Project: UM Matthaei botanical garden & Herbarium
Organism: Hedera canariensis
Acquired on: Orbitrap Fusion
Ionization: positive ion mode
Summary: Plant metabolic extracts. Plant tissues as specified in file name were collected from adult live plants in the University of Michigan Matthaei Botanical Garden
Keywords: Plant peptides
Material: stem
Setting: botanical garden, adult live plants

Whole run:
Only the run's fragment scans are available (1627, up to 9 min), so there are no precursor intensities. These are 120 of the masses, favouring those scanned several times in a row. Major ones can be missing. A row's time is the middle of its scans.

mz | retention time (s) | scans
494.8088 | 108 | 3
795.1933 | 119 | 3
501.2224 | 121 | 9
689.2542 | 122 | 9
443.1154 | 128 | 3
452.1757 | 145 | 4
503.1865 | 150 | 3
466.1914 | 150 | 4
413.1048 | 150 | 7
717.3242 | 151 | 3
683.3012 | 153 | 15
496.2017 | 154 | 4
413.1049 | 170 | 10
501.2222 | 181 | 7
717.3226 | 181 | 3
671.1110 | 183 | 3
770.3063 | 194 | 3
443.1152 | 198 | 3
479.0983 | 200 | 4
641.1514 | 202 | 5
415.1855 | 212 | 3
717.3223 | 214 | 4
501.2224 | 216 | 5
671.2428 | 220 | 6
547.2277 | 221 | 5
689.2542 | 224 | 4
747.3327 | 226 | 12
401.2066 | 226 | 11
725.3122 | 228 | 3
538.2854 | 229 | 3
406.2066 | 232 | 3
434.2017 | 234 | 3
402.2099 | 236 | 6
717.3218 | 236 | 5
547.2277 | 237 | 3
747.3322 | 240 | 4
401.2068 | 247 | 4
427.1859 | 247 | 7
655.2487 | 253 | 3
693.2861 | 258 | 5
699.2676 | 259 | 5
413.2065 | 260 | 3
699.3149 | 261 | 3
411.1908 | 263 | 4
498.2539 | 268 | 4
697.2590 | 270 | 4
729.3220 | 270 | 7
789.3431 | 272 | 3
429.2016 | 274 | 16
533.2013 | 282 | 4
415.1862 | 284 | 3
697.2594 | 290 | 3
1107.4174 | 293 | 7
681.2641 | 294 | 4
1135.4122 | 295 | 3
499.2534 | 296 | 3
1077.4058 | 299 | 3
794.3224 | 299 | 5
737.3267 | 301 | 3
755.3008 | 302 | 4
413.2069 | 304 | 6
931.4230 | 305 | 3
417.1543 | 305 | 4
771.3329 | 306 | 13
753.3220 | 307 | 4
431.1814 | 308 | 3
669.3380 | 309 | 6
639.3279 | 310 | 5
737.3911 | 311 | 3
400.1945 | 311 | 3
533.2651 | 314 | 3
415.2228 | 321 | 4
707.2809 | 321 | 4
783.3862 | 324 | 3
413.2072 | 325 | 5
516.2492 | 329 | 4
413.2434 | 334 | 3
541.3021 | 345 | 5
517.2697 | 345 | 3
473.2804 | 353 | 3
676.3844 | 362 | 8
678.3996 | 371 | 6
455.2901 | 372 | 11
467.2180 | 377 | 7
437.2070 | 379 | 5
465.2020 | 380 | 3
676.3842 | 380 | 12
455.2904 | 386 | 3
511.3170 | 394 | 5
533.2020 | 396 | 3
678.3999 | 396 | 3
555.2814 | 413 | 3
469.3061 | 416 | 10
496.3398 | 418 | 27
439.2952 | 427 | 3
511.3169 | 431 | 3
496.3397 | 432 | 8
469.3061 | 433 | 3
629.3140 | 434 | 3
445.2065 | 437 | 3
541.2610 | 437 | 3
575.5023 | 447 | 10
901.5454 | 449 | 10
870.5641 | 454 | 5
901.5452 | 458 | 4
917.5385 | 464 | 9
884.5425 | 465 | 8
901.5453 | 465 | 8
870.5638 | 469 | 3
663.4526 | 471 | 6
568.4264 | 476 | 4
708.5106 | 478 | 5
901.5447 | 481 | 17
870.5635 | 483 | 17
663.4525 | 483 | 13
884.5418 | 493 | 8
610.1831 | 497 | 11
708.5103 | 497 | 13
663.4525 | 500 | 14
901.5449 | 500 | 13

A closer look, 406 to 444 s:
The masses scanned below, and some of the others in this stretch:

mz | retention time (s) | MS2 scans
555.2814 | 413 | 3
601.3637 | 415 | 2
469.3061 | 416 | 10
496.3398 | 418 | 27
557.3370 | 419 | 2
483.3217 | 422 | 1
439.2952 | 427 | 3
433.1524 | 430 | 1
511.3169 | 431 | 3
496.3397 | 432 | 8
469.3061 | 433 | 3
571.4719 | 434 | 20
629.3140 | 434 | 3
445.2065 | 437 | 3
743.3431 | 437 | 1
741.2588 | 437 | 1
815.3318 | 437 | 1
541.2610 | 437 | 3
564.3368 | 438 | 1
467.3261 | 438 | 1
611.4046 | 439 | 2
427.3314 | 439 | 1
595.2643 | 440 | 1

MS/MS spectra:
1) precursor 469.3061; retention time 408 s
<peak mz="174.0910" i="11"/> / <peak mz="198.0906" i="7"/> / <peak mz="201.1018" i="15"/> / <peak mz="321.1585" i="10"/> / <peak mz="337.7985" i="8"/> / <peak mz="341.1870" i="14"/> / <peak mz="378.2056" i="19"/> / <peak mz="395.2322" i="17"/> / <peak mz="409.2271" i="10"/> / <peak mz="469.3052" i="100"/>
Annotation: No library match. No confident formula.

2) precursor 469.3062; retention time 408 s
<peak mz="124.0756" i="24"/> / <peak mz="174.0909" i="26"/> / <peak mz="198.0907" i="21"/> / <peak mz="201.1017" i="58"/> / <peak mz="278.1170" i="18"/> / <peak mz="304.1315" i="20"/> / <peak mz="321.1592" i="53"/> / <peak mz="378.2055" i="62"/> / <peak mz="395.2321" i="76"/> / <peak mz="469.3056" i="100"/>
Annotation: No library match. No confident formula. By mass alone: 124.0756 C7H10NO+.

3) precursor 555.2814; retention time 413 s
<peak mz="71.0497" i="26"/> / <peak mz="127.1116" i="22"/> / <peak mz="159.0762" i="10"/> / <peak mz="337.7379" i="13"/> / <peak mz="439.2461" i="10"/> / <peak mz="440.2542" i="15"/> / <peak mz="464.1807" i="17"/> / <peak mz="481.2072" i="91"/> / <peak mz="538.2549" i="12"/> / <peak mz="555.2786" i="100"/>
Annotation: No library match. Ranked ion formulas (unconfirmed): C29H39N4O7+ 0.14. Losses from the precursor: NH3 to 538.2549. By mass alone: 159.0762 C6H11N2O3+, 127.1116 C8H15O+.

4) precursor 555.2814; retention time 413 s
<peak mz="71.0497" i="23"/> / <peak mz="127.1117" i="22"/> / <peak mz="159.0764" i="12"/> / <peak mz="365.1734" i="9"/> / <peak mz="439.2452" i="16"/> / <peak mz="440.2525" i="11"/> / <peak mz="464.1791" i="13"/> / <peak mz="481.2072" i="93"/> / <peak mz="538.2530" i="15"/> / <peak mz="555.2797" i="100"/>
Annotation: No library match. Ranked ion formulas (unconfirmed): C21H41ClFN8O6+ 0.29; C29H39N4O7+ 0.16. By mass alone: 159.0764 C6H11N2O3+, 127.1117 C8H15O+.

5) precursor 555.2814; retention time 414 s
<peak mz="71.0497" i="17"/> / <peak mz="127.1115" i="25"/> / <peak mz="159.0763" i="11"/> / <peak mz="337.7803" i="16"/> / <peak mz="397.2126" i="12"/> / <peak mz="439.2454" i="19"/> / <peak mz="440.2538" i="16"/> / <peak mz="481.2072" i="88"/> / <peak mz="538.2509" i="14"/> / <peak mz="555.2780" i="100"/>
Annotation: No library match. Ranked ion formulas (unconfirmed): C29H39N4O7+ 0.26. By mass alone: 159.0763 C6H11N2O3+, 127.1115 C8H15O+.

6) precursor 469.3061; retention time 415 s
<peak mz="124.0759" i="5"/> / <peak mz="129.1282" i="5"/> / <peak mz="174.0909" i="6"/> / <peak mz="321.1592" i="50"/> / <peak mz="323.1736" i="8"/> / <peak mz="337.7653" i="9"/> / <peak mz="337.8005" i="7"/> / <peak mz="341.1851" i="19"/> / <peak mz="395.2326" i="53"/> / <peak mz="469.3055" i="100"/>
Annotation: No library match. Ranked ion formulas (unconfirmed): C28H41N2O4+ 0.09. By mass alone: 124.0759 C7H10NO+.

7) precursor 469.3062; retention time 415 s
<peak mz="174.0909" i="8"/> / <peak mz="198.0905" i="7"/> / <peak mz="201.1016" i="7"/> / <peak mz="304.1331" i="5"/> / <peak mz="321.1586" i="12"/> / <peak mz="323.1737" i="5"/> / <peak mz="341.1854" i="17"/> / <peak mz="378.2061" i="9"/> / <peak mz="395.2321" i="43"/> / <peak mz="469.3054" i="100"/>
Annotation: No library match. No confident formula.

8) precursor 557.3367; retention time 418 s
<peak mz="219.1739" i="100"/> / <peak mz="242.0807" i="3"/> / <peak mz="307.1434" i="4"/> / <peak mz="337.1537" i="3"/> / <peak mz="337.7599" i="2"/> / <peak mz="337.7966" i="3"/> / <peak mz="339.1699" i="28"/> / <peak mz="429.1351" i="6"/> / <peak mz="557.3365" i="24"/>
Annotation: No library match. Ranked ion formulas (unconfirmed): C35H45N2O4+ 0.47.

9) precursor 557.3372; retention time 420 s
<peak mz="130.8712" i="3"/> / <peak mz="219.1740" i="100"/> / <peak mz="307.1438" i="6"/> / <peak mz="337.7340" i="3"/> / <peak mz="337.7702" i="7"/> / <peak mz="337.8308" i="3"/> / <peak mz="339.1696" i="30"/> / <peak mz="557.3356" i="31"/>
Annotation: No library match. Ranked ion formulas (unconfirmed): C35H45N2O4+ 0.13.

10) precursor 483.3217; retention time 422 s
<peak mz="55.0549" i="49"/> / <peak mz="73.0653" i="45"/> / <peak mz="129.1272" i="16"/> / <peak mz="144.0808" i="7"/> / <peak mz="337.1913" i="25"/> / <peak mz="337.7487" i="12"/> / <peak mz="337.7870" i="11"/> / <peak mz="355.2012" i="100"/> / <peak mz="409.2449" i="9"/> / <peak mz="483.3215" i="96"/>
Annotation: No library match. No confident formula. By mass alone: 144.0808 C10H10N+, 129.1272 C8H17O+.

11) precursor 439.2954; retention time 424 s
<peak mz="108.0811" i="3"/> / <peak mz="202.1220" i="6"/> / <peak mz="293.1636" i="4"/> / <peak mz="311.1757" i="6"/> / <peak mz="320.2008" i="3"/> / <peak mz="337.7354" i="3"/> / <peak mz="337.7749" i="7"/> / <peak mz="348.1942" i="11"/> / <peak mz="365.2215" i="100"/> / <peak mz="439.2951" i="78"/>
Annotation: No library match. Ranked ion formulas (unconfirmed): C27H39N2O3+ 0.42.

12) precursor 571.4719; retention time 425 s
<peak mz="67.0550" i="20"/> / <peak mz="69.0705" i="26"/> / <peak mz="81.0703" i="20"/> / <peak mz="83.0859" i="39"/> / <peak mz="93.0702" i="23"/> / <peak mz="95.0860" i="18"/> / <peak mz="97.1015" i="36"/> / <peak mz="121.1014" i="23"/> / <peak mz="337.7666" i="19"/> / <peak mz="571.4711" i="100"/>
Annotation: Best ion formula, uncertain: C37H63O4+.
Peak formulas, by exact mass: 571.4711 = C37H63O4+ (precursor) | 121.1014 = C9H13+ | 97.1015 = C7H13+ | 95.0860 = C7H11+ | 93.0702 = C7H9+ | 83.0859 = C6H11+ | 81.0703 = C6H9+ | 69.0705 = C5H9+ | 67.0550 = C5H7+

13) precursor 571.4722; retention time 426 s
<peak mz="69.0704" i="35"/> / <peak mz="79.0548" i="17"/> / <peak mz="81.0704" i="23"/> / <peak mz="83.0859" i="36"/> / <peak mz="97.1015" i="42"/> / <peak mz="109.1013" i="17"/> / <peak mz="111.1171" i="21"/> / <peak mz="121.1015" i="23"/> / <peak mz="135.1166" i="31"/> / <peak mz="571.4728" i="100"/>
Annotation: Best ion formula, uncertain: C37H63O4+.
Peak formulas, by exact mass: 571.4728 = C37H63O4+ (precursor) | 135.1166 = C10H15+ | 121.1015 = C9H13+ | 111.1171 = C8H15+ | 109.1013 = C8H13+ | 97.1015 = C7H13+ | 83.0859 = C6H11+ | 81.0704 = C6H9+ | 79.0548 = C6H7+ | 69.0704 = C5H9+

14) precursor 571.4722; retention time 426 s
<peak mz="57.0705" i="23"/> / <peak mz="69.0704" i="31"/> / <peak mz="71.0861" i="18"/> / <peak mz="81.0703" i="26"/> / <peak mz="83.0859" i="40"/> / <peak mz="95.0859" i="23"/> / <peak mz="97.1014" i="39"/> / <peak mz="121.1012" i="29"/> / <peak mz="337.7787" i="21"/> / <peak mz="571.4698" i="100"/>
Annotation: Best ion formula, uncertain: C37H63O4+.
Peak formulas, by exact mass: 571.4698 = C37H63O4+ (precursor) | 121.1012 = C9H13+ | 97.1014 = C7H13+ | 95.0859 = C7H11+ | 83.0859 = C6H11+ | 81.0703 = C6H9+ | 71.0861 = C5H11+ | 69.0704 = C5H9+ | 57.0705 = C4H9+

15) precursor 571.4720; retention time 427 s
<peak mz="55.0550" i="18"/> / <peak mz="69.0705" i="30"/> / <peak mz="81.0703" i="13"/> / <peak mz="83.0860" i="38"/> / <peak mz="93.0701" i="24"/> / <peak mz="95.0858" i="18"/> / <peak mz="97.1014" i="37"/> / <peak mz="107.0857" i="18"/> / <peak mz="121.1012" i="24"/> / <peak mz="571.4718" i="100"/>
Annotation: Best ion formula, uncertain: C37H63O4+.
Peak formulas, by exact mass: 571.4718 = C37H63O4+ (precursor) | 121.1012 = C9H13+ | 107.0857 = C8H11+ | 97.1014 = C7H13+ | 95.0858 = C7H11+ | 93.0701 = C7H9+ | 83.0860 = C6H11+ | 81.0703 = C6H9+ | 69.0705 = C5H9+ | 55.0550 = C4H7+

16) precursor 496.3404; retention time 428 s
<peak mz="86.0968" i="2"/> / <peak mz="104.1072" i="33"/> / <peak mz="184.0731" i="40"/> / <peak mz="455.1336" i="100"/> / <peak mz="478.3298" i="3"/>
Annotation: [M+H]+ of LPC 16:0, C24H50NO7P (rule-based lipid annotation).
Peak formulas, by exact mass: 184.0731 = C5H15NO4P+ | 104.1072 = C5H14NO+

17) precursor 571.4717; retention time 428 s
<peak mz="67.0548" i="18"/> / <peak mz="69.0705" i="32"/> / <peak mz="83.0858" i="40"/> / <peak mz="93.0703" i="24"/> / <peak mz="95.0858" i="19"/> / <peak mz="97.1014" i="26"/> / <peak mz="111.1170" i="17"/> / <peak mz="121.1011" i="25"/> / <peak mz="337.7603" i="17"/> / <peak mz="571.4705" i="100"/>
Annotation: Best ion formula, uncertain: C37H63O4+.
Peak formulas, by exact mass: 571.4705 = C37H63O4+ (precursor) | 121.1011 = C9H13+ | 111.1170 = C8H15+ | 97.1014 = C7H13+ | 95.0858 = C7H11+ | 93.0703 = C7H9+ | 83.0858 = C6H11+ | 69.0705 = C5H9+ | 67.0548 = C5H7+

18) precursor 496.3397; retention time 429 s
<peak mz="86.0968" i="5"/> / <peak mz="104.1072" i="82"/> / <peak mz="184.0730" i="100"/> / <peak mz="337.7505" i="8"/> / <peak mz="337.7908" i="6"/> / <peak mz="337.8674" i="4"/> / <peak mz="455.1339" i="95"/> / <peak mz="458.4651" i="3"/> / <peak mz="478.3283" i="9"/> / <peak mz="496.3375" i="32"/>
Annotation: [M+H]+ of LPC 16:0, C24H50NO7P (rule-based lipid annotation).
Peak formulas, by exact mass: 496.3375 = C24H51NO7P+ (precursor) | 478.3283 = C24H49NO6P+ | 184.0730 = C5H15NO4P+ | 104.1072 = C5H14NO+ | 86.0968 = C5H12N+

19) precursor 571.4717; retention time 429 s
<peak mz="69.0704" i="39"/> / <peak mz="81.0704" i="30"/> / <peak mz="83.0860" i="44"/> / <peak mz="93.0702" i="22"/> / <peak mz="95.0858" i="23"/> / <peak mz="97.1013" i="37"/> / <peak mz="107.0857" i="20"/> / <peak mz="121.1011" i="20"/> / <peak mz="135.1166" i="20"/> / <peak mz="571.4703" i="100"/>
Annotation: Best ion formula, uncertain: C37H63O4+.
Peak formulas, by exact mass: 571.4703 = C37H63O4+ (precursor) | 135.1166 = C10H15+ | 121.1011 = C9H13+ | 107.0857 = C8H11+ | 97.1013 = C7H13+ | 95.0858 = C7H11+ | 93.0702 = C7H9+ | 83.0860 = C6H11+ | 81.0704 = C6H9+ | 69.0704 = C5H9+

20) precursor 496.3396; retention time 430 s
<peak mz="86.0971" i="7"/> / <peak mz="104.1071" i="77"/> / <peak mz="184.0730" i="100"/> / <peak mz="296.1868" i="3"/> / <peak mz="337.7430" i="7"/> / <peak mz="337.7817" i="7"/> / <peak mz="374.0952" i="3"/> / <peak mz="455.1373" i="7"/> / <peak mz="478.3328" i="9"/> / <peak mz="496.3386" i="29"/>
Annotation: lysophosphatidylcholine; LPC 16:0; C24H50NO7P; [M+H]+.
Peak formulas, by exact mass: 496.3386 = C24H51NO7P+ (precursor) | 184.0730 = C5H15NO4P+ | 104.1071 = C5H14NO+ | 86.0971 = C5H12N+

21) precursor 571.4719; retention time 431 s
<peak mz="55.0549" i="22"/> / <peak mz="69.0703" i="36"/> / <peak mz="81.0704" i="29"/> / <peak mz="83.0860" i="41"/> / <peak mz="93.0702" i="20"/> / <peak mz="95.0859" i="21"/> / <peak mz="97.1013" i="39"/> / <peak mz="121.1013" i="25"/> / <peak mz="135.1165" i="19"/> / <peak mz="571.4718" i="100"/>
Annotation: Best ion formula, uncertain: C37H63O4+.
Peak formulas, by exact mass: 571.4718 = C37H63O4+ (precursor) | 135.1165 = C10H15+ | 121.1013 = C9H13+ | 97.1013 = C7H13+ | 95.0859 = C7H11+ | 93.0702 = C7H9+ | 83.0860 = C6H11+ | 81.0704 = C6H9+ | 69.0703 = C5H9+ | 55.0549 = C4H7+

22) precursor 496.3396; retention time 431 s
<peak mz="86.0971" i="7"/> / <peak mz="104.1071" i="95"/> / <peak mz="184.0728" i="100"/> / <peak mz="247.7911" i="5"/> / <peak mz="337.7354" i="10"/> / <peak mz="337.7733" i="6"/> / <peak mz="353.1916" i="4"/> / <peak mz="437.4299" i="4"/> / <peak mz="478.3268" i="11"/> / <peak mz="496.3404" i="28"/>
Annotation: lysophosphatidylcholine; LPC 16:0; C24H50NO7P; [M+H]+.
Peak formulas, by exact mass: 496.3404 = C24H51NO7P+ (precursor) | 184.0728 = C5H15NO4P+ | 104.1071 = C5H14NO+ | 86.0971 = C5H12N+

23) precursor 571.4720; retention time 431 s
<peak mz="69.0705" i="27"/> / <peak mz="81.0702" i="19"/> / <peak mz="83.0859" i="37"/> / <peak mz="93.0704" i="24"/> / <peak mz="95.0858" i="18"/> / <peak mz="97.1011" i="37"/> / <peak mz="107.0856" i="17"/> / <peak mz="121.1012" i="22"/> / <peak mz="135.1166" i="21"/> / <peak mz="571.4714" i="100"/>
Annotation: Best ion formula, uncertain: C37H63O4+.
Peak formulas, by exact mass: 571.4714 = C37H63O4+ (precursor) | 135.1166 = C10H15+ | 121.1012 = C9H13+ | 107.0856 = C8H11+ | 97.1011 = C7H13+ | 95.0858 = C7H11+ | 93.0704 = C7H9+ | 83.0859 = C6H11+ | 81.0702 = C6H9+ | 69.0705 = C5H9+

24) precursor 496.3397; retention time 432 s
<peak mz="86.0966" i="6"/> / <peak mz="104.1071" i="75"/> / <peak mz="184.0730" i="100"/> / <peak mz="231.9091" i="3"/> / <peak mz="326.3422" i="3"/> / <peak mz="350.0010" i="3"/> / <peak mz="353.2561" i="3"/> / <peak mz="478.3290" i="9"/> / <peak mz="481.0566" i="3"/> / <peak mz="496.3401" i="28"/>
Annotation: Fragments are those of a lysophosphatidylcholine. Mass fits LPC 16:0, C24H50NO7P, as [M+H]+.
Peak formulas, by exact mass: 496.3401 = C24H51NO7P+ (precursor) | 478.3290 = C24H49NO6P+ | 184.0730 = C5H15NO4P+ | 104.1071 = C5H14NO+ | 86.0966 = C5H12N+

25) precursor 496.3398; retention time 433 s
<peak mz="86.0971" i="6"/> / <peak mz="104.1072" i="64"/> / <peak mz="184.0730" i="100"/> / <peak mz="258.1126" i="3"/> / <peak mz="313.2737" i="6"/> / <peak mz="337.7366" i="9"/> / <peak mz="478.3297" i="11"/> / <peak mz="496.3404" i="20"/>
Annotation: [M+H]+ of LPC 16:0, C24H50NO7P (rule-based lipid annotation).
Peak formulas, by exact mass: 496.3404 = C24H51NO7P+ (precursor) | 478.3297 = C24H49NO6P+ | 313.2737 = C19H37O3+ | 184.0730 = C5H15NO4P+ | 104.1072 = C5H14NO+ | 86.0971 = C5H12N+

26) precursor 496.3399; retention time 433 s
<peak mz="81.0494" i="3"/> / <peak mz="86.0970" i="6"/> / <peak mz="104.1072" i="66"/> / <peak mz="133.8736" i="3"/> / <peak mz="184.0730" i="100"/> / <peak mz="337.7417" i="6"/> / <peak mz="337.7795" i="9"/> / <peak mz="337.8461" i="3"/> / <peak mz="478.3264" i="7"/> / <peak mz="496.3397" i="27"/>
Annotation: Fragments are those of a lysophosphatidylcholine. Mass fits LPC 16:0, C24H50NO7P, as [M+H]+.
Peak formulas, by exact mass: 496.3397 = C24H51NO7P+ (precursor) | 184.0730 = C5H15NO4P+ | 104.1072 = C5H14NO+ | 86.0970 = C5H12N+

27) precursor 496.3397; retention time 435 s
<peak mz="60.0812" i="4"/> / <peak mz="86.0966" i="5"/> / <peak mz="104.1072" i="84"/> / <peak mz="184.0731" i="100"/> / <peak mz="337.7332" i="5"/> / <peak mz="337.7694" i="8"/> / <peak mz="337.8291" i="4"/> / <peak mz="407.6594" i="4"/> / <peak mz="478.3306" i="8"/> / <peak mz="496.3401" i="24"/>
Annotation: Lipid: LPC 16:0 (C24H50NO7P, [M+H]+). The spectrum gives chain length, not branching or attachment site.
Peak formulas, by exact mass: 496.3401 = C24H51NO7P+ (precursor) | 184.0731 = C5H15NO4P+ | 104.1072 = C5H14NO+ | 86.0966 = C5H12N+

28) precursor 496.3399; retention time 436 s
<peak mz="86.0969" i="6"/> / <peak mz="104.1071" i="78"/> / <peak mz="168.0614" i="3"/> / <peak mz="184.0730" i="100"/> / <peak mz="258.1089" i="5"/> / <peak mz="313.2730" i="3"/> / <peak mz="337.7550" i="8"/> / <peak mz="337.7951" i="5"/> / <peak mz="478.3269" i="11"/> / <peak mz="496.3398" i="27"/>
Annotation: [M+H]+ of LPC 16:0, C24H50NO7P (rule-based lipid annotation).
Peak formulas, by exact mass: 496.3398 = C24H51NO7P+ (precursor) | 258.1089 = C8H21NO6P+ | 184.0730 = C5H15NO4P+ | 104.1071 = C5H14NO+ | 86.0969 = C5H12N+

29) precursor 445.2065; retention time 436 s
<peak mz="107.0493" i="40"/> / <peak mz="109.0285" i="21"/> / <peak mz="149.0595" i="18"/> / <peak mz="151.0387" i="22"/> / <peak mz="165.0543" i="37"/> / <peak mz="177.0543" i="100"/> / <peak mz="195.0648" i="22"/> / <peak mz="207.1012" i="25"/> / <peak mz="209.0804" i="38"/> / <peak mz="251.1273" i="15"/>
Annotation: Ion formula C21H33O10+; adduct and structure open.
Peak formulas, by exact mass: 251.1273 = C14H19O4+ | 209.0804 = C11H13O4+ | 207.1012 = C12H15O3+ | 195.0648 = C10H11O4+ | 177.0543 = C10H9O3+ | 165.0543 = C9H9O3+ | 151.0387 = C8H7O3+ | 149.0595 = C9H9O2+ | 109.0285 = C6H5O2+ | 107.0493 = C7H7O+

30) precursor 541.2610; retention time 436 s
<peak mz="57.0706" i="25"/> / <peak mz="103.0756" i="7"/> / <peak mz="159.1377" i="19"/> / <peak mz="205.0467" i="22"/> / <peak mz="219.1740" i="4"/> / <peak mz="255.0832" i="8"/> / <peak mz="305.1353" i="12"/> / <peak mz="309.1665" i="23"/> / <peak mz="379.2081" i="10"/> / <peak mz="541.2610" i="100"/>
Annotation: [M+Na]+ of C25H42O11; a weak lead is C=CC1C(OC2OC(CO)C(O)C(O)C2O)OC=C(C(=O)OC)C1CC(OCCCC)OCCCC or something close to it. Class: Prenol lipids.
Peak formulas, by exact mass: 541.2610 = C25H42NaO11+ (precursor) | 379.2081 = C19H32NaO6+ | 309.1665 = C15H26NaO5+ | 305.1353 = C15H22NaO5+ | 255.0832 = C10H16NaO6+ | 219.1740 = C15H23O+ | 205.0467 = C9H10NaO4+ | 159.1377 = C9H19O2+ | 103.0756 = C5H11O2+ | 57.0706 = C4H9+

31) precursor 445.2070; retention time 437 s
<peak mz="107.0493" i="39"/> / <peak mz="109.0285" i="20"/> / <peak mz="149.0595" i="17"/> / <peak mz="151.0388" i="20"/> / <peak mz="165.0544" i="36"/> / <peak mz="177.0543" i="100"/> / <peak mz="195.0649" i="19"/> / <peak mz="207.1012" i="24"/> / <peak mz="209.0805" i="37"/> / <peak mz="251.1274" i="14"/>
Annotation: Ion formula C21H33O10+; adduct and structure open.
Peak formulas, by exact mass: 251.1274 = C14H19O4+ | 209.0805 = C11H13O4+ | 207.1012 = C12H15O3+ | 195.0649 = C10H11O4+ | 177.0543 = C10H9O3+ | 165.0544 = C9H9O3+ | 151.0388 = C8H7O3+ | 149.0595 = C9H9O2+ | 109.0285 = C6H5O2+ | 107.0493 = C7H7O+

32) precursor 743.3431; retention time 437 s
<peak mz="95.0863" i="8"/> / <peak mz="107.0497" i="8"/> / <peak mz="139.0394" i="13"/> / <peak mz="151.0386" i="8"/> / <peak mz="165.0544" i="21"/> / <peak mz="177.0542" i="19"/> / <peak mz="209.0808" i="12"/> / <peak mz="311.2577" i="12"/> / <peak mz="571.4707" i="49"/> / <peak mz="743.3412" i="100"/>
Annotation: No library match. No confident formula.

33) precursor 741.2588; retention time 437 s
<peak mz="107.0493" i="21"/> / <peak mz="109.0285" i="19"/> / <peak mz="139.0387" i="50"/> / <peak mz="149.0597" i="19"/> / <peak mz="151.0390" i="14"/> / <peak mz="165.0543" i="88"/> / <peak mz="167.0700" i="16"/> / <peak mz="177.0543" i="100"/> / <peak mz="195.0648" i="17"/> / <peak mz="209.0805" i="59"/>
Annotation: Best ion formula, uncertain: C34H45O18+.
Peak formulas, by exact mass: 209.0805 = C11H13O4+ | 195.0648 = C10H11O4+ | 177.0543 = C10H9O3+ | 167.0700 = C9H11O3+ | 165.0543 = C9H9O3+ | 151.0390 = C8H7O3+ | 149.0597 = C9H9O2+ | 139.0387 = C7H7O3+ | 109.0285 = C6H5O2+ | 107.0493 = C7H7O+

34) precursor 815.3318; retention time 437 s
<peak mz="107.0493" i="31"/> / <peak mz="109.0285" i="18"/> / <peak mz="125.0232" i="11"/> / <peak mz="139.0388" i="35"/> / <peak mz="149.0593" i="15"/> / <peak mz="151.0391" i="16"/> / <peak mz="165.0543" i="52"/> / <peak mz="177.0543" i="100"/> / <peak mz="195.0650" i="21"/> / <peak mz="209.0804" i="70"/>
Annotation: Ion C38H55O19+, likely [M+H]+ of C38H54O19; structure open.
Peak formulas, by exact mass: 209.0804 = C11H13O4+ | 195.0650 = C10H11O4+ | 177.0543 = C10H9O3+ | 165.0543 = C9H9O3+ | 151.0391 = C8H7O3+ | 149.0593 = C9H9O2+ | 139.0388 = C7H7O3+ | 125.0232 = C6H5O3+ | 109.0285 = C6H5O2+ | 107.0493 = C7H7O+

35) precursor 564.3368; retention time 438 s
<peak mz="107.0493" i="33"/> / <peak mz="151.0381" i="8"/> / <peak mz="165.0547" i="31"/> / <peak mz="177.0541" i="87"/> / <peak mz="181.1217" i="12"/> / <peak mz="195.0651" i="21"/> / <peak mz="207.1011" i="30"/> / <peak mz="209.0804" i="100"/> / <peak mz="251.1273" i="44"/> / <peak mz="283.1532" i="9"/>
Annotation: Ion C27H50NO11+, likely [M+NH4]+ of C27H46O11; structure open.
Structure candidates for C27H46O11 [M+NH4]+, most likely first: C=CC1C(OC2OC(CO)C(O)C(O)C2O)OC=C(C(=O)OC)C1CC(OCCCC)OCCCCCC (in silico) (0.13) | something else (0.87)
Peak formulas, by exact mass: 283.1532 = C15H23O5+ | 251.1273 = C14H19O4+ | 209.0804 = C11H13O4+ | 207.1011 = C12H15O3+ | 195.0651 = C10H11O4+ | 181.1217 = C11H17O2+ | 177.0541 = C10H9O3+ | 165.0547 = C9H9O3+ | 151.0381 = C8H7O3+ | 107.0493 = C7H7O+

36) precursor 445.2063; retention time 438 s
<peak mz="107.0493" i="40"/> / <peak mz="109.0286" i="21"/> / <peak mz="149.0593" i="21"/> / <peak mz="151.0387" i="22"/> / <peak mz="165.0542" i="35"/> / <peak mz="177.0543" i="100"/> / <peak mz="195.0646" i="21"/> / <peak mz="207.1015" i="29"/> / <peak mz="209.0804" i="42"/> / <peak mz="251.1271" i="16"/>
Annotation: Ion formula C21H33O10+; adduct and structure open.
Peak formulas, by exact mass: 251.1271 = C14H19O4+ | 209.0804 = C11H13O4+ | 207.1015 = C12H15O3+ | 195.0646 = C10H11O4+ | 177.0543 = C10H9O3+ | 165.0542 = C9H9O3+ | 151.0387 = C8H7O3+ | 149.0593 = C9H9O2+ | 109.0286 = C6H5O2+ | 107.0493 = C7H7O+

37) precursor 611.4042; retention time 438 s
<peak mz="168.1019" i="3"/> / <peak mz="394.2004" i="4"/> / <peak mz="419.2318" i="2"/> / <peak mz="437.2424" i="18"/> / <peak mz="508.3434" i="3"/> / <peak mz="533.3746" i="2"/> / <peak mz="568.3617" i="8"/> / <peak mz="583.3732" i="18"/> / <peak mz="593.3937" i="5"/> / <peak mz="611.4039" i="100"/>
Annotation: Best ion formula, uncertain: C36H55N2O6+.
Peak formulas, by exact mass: 611.4039 = C36H55N2O6+ (precursor) | 593.3937 = C36H53N2O5+ | 583.3732 = C34H51N2O6+ | 568.3617 = C34H50NO6+ | 533.3746 = C34H49N2O3+ | 508.3434 = C35H44N2O+• | 437.2424 = C26H33N2O4+ | 394.2004 = C24H28NO4+ | 168.1019 = C9H14NO2+

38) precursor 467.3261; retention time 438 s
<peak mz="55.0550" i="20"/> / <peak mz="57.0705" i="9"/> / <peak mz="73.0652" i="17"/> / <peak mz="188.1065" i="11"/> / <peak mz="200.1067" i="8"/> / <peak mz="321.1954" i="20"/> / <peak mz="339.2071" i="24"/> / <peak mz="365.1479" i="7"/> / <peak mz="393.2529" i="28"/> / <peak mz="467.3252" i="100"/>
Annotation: Best ion formula, uncertain: C29H43N2O3+.
Peak formulas, by exact mass: 467.3252 = C29H43N2O3+ (precursor) | 393.2529 = C25H33N2O2+ | 339.2071 = C21H27N2O2+ | 321.1954 = C21H25N2O+ | 200.1067 = C13H14NO+ | 188.1065 = C12H14NO+ | 73.0652 = C4H9O+ | 57.0705 = C4H9+ | 55.0550 = C4H7+

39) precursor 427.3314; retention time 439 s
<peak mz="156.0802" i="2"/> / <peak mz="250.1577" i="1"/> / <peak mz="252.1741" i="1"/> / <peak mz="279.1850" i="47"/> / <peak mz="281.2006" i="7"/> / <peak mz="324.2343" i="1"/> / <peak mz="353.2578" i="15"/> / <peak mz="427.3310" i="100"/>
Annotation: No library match. Ranked ion formulas (unconfirmed): C27H43N2O2+ 0.36.

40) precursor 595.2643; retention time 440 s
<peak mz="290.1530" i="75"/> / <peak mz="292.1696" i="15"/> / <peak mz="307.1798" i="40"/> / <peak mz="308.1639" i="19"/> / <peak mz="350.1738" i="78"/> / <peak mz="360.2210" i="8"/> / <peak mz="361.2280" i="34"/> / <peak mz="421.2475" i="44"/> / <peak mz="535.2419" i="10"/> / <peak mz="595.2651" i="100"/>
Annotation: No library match. Ranked ion formulas (unconfirmed): C32H39N2O9+ 0.44.

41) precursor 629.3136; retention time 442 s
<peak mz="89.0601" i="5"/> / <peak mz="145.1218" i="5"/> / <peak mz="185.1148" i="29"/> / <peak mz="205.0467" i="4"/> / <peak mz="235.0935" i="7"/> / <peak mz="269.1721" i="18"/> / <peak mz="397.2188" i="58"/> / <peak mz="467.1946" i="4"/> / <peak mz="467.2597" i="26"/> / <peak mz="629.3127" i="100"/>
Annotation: Best ion formula, uncertain: C29H50NaO13+. This ion alone may not settle the call.
Peak formulas, by exact mass: 629.3127 = C29H50NaO13+ (precursor) | 467.2597 = C23H40NaO8+ | 397.2188 = C19H34NaO7+ | 269.1721 = C13H26NaO4+ | 235.0935 = C11H16NaO4+ | 205.0467 = C9H10NaO4+ | 185.1148 = C8H18NaO3+ | 145.1218 = C8H17O2+ | 89.0601 = C4H9O2+

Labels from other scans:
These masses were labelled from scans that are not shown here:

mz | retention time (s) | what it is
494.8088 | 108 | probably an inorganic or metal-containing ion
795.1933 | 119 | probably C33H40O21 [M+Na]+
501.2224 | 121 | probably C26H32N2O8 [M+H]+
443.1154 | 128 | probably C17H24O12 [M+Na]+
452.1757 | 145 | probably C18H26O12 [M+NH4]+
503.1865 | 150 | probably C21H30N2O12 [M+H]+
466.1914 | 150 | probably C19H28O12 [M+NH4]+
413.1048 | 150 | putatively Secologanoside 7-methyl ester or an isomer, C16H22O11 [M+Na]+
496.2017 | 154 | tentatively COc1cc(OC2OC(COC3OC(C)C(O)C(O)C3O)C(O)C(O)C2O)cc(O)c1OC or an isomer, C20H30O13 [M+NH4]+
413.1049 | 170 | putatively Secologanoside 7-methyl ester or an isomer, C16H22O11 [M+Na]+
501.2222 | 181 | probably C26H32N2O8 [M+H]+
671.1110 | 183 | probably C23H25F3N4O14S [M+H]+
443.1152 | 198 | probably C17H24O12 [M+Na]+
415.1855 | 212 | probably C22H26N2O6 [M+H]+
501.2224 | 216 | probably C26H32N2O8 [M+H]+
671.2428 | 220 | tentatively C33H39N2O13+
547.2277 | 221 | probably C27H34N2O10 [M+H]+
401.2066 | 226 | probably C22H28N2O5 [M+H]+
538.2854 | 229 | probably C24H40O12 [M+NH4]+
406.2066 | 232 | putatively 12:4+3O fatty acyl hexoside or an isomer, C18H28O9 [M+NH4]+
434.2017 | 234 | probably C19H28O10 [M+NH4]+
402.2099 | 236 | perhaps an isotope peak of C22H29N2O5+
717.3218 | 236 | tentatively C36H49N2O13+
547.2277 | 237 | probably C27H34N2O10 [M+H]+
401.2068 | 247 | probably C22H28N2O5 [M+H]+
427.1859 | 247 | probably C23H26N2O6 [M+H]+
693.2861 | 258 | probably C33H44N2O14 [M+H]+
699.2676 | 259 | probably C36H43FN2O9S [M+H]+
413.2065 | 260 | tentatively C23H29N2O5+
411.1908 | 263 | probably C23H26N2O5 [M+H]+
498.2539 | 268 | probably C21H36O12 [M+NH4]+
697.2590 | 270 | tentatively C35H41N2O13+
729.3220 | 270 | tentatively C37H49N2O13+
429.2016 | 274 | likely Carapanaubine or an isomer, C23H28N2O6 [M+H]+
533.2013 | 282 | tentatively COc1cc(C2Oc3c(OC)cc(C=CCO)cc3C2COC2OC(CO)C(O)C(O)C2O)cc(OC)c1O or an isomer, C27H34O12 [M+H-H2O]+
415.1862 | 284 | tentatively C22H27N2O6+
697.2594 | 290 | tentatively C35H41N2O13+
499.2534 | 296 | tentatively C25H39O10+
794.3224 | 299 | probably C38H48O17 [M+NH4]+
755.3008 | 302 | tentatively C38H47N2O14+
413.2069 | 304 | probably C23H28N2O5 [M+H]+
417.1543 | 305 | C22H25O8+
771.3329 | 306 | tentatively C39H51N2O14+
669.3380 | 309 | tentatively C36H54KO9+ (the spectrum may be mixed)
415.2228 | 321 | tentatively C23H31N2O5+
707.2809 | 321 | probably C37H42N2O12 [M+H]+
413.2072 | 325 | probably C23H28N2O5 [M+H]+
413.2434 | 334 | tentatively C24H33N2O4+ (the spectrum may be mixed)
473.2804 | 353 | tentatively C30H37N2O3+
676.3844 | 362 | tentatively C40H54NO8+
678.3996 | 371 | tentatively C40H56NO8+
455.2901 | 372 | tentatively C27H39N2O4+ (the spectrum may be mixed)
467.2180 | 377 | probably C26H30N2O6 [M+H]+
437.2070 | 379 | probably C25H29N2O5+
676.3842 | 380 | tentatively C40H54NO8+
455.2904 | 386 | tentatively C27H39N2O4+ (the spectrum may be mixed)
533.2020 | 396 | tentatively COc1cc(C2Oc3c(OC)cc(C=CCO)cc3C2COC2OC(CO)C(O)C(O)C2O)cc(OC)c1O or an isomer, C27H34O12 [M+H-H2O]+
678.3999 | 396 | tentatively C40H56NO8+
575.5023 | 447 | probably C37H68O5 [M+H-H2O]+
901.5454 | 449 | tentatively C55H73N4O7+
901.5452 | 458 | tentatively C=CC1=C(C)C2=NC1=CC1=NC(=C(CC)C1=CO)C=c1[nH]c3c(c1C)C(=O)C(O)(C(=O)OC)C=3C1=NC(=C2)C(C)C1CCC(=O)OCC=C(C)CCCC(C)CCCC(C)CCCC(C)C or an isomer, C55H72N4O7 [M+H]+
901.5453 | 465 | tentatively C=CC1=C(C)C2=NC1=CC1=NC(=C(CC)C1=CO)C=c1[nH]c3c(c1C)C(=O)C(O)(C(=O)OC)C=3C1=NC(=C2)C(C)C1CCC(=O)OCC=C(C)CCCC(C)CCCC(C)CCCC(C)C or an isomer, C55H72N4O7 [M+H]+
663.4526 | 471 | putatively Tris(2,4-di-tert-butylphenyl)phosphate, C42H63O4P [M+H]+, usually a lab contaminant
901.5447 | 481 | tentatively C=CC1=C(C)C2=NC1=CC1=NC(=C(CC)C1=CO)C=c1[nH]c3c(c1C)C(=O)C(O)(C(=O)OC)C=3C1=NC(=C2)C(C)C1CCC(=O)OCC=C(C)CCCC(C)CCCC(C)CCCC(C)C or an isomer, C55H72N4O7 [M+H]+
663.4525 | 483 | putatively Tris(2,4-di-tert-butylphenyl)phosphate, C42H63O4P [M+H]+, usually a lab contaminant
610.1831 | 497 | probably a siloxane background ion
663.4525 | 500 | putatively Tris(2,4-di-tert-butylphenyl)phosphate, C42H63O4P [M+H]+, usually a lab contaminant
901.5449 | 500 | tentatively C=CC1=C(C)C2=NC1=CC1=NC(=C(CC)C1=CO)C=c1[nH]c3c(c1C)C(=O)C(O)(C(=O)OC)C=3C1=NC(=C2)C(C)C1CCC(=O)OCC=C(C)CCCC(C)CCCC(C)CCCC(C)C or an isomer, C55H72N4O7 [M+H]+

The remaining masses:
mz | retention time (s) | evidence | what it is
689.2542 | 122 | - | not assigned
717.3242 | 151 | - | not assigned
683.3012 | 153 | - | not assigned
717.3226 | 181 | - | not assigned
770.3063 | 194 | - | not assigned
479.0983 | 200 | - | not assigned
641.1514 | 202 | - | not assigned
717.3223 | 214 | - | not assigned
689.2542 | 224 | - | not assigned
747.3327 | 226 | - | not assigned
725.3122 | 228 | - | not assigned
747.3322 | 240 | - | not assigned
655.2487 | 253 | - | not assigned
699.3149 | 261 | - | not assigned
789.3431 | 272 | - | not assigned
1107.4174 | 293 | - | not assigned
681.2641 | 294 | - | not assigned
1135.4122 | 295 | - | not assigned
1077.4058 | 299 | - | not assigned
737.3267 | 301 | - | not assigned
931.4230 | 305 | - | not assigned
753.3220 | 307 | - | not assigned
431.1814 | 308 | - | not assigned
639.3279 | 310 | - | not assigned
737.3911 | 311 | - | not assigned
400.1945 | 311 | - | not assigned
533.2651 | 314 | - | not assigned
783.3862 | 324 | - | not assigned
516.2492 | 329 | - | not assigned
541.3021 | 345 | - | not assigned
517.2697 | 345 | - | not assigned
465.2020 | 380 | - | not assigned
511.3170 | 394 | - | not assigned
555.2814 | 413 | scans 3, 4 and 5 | not assigned
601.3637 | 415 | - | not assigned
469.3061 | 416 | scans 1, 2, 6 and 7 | not assigned
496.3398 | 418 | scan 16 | LPC 16:0, C24H50NO7P [M+H]+
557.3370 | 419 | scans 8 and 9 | not assigned
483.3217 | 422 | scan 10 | not assigned
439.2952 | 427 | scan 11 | not assigned
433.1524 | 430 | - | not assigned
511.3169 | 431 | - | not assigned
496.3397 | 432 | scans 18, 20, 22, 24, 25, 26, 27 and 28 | LPC 16:0, C24H50NO7P [M+H]+
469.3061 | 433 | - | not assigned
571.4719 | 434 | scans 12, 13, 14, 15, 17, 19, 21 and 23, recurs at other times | tentatively C37H63O4+ (perhaps background, or a peak's tail)
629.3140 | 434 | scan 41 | tentatively C29H50NaO13+
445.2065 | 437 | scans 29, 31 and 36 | C21H33O10+
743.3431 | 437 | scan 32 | not assigned
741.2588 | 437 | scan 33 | tentatively C34H45O18+
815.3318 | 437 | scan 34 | probably C38H54O19 [M+H]+
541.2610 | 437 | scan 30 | tentatively C=CC1C(OC2OC(CO)C(O)C(O)C2O)OC=C(C(=O)OC)C1CC(OCCCC)OCCCC or an isomer, C25H42O11 [M+Na]+
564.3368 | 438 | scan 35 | probably C27H46O11 [M+NH4]+
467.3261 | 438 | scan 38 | tentatively C29H43N2O3+
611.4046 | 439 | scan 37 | tentatively C36H55N2O6+
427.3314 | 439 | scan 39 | not assigned
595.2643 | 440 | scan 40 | not assigned
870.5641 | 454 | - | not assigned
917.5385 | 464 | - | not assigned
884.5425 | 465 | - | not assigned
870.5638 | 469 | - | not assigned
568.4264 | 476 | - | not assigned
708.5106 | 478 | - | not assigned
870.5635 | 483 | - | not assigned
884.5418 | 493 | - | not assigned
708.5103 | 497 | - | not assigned